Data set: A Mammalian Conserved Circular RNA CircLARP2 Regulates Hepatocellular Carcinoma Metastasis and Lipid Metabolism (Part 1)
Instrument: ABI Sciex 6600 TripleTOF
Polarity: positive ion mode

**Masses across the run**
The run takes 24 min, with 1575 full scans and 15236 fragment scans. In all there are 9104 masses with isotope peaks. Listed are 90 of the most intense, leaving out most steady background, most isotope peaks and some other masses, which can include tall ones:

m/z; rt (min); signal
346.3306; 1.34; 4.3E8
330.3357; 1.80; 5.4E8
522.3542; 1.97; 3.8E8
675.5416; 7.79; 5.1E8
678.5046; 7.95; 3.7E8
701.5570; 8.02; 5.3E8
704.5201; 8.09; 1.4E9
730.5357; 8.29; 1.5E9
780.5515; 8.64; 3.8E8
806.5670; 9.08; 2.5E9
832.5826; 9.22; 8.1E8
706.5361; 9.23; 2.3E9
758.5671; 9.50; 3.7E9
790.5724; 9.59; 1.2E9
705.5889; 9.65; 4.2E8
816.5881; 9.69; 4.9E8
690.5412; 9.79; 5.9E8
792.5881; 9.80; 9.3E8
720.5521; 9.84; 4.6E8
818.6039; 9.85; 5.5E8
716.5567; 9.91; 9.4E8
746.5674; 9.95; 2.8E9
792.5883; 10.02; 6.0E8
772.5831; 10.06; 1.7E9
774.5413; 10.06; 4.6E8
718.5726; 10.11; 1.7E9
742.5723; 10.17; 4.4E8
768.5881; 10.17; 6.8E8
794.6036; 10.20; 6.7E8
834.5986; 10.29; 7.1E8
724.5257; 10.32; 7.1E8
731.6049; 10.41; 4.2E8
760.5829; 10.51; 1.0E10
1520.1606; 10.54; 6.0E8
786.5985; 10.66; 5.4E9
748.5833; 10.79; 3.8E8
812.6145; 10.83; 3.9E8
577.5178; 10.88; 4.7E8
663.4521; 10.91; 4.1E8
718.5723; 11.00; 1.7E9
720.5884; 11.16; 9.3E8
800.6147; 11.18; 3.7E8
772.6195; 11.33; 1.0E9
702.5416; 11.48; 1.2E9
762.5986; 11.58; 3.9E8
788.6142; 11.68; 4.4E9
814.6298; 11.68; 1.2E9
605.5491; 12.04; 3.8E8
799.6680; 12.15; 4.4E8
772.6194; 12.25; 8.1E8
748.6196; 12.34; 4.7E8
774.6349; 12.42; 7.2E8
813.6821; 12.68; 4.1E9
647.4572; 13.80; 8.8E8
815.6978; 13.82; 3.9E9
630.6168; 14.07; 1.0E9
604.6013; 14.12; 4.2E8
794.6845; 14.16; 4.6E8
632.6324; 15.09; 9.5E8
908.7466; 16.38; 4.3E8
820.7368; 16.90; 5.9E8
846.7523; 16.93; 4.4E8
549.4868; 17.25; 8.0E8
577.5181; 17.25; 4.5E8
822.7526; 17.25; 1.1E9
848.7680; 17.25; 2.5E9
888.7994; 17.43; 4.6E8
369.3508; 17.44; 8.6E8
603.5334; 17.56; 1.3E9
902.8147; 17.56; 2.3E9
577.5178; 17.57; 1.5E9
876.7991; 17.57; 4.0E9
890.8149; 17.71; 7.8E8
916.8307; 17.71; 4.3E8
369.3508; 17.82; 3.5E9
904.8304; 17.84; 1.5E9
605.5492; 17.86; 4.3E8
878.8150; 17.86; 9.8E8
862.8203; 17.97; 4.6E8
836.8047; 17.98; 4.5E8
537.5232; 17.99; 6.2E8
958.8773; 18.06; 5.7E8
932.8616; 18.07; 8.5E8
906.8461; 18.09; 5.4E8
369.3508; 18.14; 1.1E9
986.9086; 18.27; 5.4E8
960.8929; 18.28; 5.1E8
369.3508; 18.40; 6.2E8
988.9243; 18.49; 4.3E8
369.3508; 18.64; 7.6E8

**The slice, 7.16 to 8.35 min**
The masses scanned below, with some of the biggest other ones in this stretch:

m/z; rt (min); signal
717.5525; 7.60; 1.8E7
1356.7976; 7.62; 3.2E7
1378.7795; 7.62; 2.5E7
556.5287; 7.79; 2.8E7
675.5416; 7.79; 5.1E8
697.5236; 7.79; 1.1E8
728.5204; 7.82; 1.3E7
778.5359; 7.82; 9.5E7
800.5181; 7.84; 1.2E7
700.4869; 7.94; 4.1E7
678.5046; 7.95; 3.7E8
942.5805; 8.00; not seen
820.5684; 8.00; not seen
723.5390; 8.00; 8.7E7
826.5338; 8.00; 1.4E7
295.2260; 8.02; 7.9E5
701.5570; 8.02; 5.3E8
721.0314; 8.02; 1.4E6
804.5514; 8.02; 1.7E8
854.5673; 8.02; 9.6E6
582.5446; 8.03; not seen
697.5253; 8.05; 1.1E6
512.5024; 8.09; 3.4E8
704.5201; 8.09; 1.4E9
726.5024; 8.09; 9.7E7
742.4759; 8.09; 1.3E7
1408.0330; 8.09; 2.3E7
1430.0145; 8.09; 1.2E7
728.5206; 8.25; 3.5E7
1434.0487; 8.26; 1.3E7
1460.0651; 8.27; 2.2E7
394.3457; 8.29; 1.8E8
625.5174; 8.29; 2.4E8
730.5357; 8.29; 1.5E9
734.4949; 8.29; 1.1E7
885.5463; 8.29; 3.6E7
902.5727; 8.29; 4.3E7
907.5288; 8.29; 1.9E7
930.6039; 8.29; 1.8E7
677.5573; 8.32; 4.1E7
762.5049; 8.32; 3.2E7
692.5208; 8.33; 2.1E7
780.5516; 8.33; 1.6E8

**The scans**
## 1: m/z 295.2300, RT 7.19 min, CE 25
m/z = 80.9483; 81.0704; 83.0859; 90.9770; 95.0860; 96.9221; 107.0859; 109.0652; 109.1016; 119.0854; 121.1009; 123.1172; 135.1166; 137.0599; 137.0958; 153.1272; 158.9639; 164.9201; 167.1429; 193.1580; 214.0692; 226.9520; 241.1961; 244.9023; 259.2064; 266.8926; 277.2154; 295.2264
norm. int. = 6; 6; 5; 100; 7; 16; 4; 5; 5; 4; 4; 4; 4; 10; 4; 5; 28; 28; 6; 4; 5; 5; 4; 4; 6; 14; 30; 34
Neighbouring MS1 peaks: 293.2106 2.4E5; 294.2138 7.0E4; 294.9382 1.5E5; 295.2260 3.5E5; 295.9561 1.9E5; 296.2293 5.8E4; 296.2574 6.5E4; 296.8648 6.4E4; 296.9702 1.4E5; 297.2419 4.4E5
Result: Fragments with one fitting formula: 95.0860 C7H11+, 81.0704 C6H9+. No confident formula. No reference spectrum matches.

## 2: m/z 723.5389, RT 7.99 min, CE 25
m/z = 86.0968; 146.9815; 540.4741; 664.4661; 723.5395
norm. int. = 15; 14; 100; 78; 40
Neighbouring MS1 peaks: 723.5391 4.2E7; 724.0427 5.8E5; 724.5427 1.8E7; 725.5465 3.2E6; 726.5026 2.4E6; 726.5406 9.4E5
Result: Lipid SM 34:2;O2 (C39H77N2O6P, [M+Na]+); chains and positions are not fixed. Estimated probability 0.99.
Peak assignments:
  723.5395 = C39H77N2NaO6P+ (precursor)
  664.4661 = C36H68NNaO6P+
  540.4741 = C34H63NNaO2+
  146.9815 = C2H5NaO4P+
  86.0968 = C5H12N+

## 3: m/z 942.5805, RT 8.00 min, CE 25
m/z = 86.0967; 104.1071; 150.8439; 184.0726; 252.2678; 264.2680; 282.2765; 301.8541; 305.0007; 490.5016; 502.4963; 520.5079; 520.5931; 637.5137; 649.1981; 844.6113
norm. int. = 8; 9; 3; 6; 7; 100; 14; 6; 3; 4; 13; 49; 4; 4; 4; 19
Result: Fragments with one fitting formula: 104.1071 C5H14NO+, 86.0967 C5H12N+. No confident formula. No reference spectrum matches.

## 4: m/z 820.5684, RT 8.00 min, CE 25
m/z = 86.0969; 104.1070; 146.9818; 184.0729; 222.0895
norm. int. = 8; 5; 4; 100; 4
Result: Ion formula probably C43H83NO11P+. Estimated probability 0.63. Likely class: Glycerophospholipids.
Peak assignments:
  222.0895 = C8H17NO4P+
  184.0729 = C5H15NO4P+
  104.1070 = C5H14NO+
  86.0969 = C5H12N+

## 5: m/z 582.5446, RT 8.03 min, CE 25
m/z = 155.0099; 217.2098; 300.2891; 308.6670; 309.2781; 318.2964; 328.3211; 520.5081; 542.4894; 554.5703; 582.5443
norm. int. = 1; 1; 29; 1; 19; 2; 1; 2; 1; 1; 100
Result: The ion is C36H72NO4+. Estimated probability 0.96.
Peak assignments:
  582.5443 = C36H72NO4+ (precursor)
  520.5081 = C34H66NO2+
  309.2781 = C20H37O2+
  300.2891 = C18H38NO2+

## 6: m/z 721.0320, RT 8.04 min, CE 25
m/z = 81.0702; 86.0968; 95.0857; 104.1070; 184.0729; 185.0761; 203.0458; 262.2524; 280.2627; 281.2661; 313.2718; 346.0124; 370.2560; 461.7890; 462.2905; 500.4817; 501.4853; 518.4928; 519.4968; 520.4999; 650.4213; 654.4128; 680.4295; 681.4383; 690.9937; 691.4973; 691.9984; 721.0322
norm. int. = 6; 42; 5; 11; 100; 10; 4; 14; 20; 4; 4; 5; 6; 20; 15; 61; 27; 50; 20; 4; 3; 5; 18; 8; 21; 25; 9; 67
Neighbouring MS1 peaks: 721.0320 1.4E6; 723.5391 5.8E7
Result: Fragments with one fitting formula: 104.1070 C5H14NO+, 86.0968 C5H12N+, 81.0702 C6H9+. No confident formula. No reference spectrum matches.

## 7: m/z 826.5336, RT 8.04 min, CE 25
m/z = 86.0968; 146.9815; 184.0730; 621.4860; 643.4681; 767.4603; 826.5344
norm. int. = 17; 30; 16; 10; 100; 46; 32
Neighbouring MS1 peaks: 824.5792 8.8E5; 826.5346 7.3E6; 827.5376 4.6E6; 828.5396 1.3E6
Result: Likely formula C46H78NO8P ([M+Na]+, ion C46H78NNaO8P+). Estimated probability 0.97. Likely class: Glycerophospholipids.
Peak assignments:
  826.5344 = C46H78NNaO8P+ (precursor)
  643.4681 = C34H69NaO7P+
  146.9815 = C2H5NaO4P+
  86.0968 = C5H12N+

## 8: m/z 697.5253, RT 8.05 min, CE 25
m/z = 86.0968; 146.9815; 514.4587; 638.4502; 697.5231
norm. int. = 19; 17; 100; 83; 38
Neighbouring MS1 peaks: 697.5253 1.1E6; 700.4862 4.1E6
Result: Lipid SM 32:1;O2 (C37H75N2O6P, [M+Na]+); chains and positions are not fixed. Estimated probability 0.97.
Peak assignments:
  697.5231 = C37H75N2NaO6P+ (precursor)
  514.4587 = C32H61NNaO2+
  146.9815 = C2H5NaO4P+
  86.0968 = C5H12N+

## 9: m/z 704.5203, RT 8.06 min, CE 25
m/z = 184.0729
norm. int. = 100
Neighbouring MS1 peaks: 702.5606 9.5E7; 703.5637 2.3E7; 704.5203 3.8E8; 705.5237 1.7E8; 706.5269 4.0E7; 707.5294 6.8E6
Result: Lipid PC 30:1 (C38H74NO8P, [M+H]+); chains and positions are not fixed. Estimated probability 0.99.
Peak assignments:
  184.0729 = C5H15NO4P+

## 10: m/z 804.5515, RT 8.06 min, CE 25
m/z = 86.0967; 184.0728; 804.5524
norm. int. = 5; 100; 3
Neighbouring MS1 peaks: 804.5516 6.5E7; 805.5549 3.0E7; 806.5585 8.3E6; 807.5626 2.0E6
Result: Elutes with scan 7, and the two masses fit one molecule, C46H78NO8P, as [M+Na]+ there and [M+H]+ here. The ion is then C46H79NO8P+.
Peak assignments:
  804.5524 = C46H79NO8P+ (precursor)
  184.0728 = C5H15NO4P+
  86.0967 = C5H12N+

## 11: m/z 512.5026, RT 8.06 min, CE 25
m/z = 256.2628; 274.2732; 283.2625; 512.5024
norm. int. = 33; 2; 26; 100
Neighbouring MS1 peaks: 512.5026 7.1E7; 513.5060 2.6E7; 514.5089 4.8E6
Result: The ion is C32H66NO3+. Estimated probability 0.99. Likely class: Fatty Acyls.
Peak assignments:
  512.5024 = C32H66NO3+ (precursor)
  283.2625 = C18H35O2+
  256.2628 = C16H34NO+
Possible structures for C32H65NO3 [M+H]+ (probability):
  2-[dodecyl(2-hydroxyethyl)amino]ethyl hexadecanoate, CCCCCCCCCCCCCCCC(=O)OCCN(CCO)CCCCCCCCCCCC (0.11)
  not listed (0.89)

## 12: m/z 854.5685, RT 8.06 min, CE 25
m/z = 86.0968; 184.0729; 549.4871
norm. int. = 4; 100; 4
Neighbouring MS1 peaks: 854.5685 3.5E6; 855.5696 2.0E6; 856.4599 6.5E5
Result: [M+H]+ of PC 42:10, C50H80NO8P (rule-based lipid annotation).
Peak assignments:
  184.0729 = C5H15NO4P+
  86.0968 = C5H12N+

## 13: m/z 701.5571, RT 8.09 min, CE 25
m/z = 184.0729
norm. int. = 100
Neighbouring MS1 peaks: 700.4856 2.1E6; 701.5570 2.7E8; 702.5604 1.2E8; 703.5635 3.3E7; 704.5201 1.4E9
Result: Elutes with scan 2, and together they fit one molecule, C39H77N2O6P, as [M+Na]+ there and [M+H]+ here. So this ion is probably C39H78N2O6P+.
Peak assignments:
  184.0729 = C5H15NO4P+

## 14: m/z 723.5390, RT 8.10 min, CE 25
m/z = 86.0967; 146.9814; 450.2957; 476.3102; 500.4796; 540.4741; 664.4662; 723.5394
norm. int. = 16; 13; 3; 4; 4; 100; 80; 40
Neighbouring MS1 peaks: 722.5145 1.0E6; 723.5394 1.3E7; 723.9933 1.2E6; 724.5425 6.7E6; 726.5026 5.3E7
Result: Lipid SM 34:2;O2 (C39H77N2O6P, [M+Na]+); chains and positions are not fixed. Estimated probability 0.99.
Peak assignments:
  723.5394 = C39H77N2NaO6P+ (precursor)
  664.4662 = C36H68NNaO6P+
  540.4741 = C34H63NNaO2+
  146.9814 = C2H5NaO4P+
  86.0967 = C5H12N+

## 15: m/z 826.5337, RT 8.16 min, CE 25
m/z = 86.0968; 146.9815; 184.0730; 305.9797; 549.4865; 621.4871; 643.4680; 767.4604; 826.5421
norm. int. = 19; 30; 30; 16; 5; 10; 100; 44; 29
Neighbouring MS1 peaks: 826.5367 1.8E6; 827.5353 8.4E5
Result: Likely formula C46H78NO8P ([M+Na]+, ion C46H78NNaO8P+). Estimated probability 0.96. Likely class: Glycerophospholipids.
Peak assignments:
  826.5421 = C46H78NNaO8P+ (precursor)
  767.4604 = C43H69NaO8P+
  643.4680 = C34H69NaO7P+
  146.9815 = C2H5NaO4P+
  86.0968 = C5H12N+

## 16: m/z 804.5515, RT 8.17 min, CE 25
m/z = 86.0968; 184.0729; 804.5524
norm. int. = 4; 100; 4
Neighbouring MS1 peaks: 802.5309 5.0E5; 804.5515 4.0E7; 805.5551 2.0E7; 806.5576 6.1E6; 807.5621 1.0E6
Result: Elutes with scan 7, and together they fit one molecule, C46H78NO8P, as [M+Na]+ there and [M+H]+ here. Lipid PC 38:7 (C46H78NO8P, [M+H]+); chains and positions are not fixed. Estimated probability 1.00.
Peak assignments:
  804.5524 = C46H79NO8P+ (precursor)
  184.0729 = C5H15NO4P+

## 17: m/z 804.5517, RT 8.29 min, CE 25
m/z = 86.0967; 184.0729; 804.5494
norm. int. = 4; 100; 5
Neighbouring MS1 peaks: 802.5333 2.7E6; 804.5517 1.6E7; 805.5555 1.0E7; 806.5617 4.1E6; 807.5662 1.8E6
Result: This mass peaks at the same time as that of scan 7, and the two masses fit one molecule, C46H78NO8P, as [M+Na]+ there and [M+H]+ here. So this ion is probably C46H79NO8P+.
Peak assignments:
  804.5494 = C46H79NO8P+ (precursor)
  184.0729 = C5H15NO4P+
  86.0967 = C5H12N+

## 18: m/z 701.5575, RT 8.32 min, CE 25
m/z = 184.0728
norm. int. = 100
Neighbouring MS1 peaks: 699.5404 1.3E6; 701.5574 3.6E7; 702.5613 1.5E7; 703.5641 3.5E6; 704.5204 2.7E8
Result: This mass peaks at the same time as that of scan 2, and the two masses fit one molecule, C39H77N2O6P, as [M+Na]+ there and [M+H]+ here. That would make the ion C39H78N2O6P+.
Peak assignments:
  184.0728 = C5H15NO4P+

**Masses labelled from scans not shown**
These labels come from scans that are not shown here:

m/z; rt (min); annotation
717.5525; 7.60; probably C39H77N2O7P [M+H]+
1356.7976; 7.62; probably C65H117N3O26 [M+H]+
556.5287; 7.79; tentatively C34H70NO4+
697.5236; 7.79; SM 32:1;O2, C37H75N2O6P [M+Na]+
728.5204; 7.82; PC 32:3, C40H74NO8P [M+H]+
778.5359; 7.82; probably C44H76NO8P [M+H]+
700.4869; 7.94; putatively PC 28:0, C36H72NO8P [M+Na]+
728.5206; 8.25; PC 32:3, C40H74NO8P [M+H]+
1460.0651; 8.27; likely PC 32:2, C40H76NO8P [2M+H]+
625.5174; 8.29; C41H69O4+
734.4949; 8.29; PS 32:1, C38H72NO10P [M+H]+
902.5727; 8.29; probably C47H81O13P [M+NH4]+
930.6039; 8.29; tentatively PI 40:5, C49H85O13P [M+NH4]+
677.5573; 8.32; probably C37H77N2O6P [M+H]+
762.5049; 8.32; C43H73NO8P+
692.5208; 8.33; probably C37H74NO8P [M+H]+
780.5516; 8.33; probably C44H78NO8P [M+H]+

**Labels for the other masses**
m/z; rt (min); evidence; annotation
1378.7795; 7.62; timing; probably [M+Na]+ of the molecule that gives 1356.7976 (C65H117N3O26)
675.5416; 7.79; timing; probably [M+H]+ of the molecule that gives 697.5236 (SM 32:1;O2)
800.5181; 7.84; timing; probably [M+Na]+ of the molecule that gives 778.5359 (C44H76NO8P)
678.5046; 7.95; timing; probably [M+H]+ of the molecule that gives 700.4869 (putatively PC 28:0)
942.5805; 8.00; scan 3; unknown
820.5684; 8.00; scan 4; tentatively C43H83NO11P+ (not in the survey scan, so doubtful)
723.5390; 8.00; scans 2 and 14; SM 34:2;O2, C39H77N2O6P [M+Na]+
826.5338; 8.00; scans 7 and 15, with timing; probably [M+Na]+ of the molecule that gives 804.5514 (PC 38:7)
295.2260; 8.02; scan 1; unknown
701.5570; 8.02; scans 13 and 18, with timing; probably [M+H]+ of the molecule that gives 723.5390 (SM 34:2;O2)
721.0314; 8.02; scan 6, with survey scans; probably an isotope peak of 720.5302
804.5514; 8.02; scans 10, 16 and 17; PC 38:7, C46H78NO8P [M+H]+
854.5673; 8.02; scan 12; PC 42:10, C50H80NO8P [M+H]+
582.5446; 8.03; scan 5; C36H72NO4+ (not in the survey scan, so doubtful)
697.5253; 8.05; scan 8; SM 32:1;O2, C37H75N2O6P [M+Na]+
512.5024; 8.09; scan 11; C32H66NO3+
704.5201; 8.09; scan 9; PC 30:1, C38H74NO8P [M+H]+
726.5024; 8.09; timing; probably [M+Na]+ of the molecule that gives 704.5201 (PC 30:1)
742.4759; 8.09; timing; probably [M+K]+ of the molecule that gives 704.5201 (PC 30:1)
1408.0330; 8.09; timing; probably [2M+H]+ of the molecule that gives 704.5201 (PC 30:1)
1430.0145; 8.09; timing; probably [2M+Na]+ of the molecule that gives 704.5201 (PC 30:1)
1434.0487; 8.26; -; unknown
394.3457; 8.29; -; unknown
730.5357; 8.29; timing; probably [M+H]+ of the molecule that gives 1460.0651 (likely PC 32:2)
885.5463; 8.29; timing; probably [M+H]+ of the molecule that gives 902.5727 (C47H81O13P)
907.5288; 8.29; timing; probably [M+Na]+ of the molecule that gives 902.5727 (C47H81O13P)

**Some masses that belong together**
- At 7.62 min, 2 masses probably come from one molecule, C65H117N3O26: 1356.7976 [M+H]+ and 1378.7795 [M+Na]+.
- At 7.79 min, 2 masses probably come from one molecule, SM 32:1;O2 (C37H75N2O6P): 697.5236 [M+Na]+ and 675.5416 [M+H]+.
- At 7.82 min, 2 masses probably come from one molecule, C44H76NO8P: 778.5359 [M+H]+ and 800.5181 [M+Na]+.
- At 7.94 min, 2 masses probably come from one molecule, putatively PC 28:0 (C36H72NO8P): 700.4869 [M+Na]+ and 678.5046 [M+H]+.
- At 8.00 min, 2 masses probably come from one molecule, SM 34:2;O2 (C39H77N2O6P): 723.5390 [M+Na]+ and 701.5570 [M+H]+.
- At 8.02 min, 2 masses probably come from one molecule, PC 38:7 (C46H78NO8P): 804.5514 [M+H]+ and 826.5338 [M+Na]+.
- At 8.09 min, 5 masses probably come from one molecule, PC 30:1 (C38H74NO8P): 704.5201 [M+H]+, 726.5024 [M+Na]+, 742.4759 [M+K]+, 1408.0330 [2M+H]+ and 1430.0145 [2M+Na]+.
- At 8.27 min, 2 masses probably come from one molecule, likely PC 32:2 (C40H76NO8P): 1460.0651 [2M+H]+ and 730.5357 [M+H]+.
- At 8.29 min, 3 masses probably come from one molecule, C47H81O13P: 902.5727 [M+NH4]+, 885.5463 [M+H]+ and 907.5288 [M+Na]+.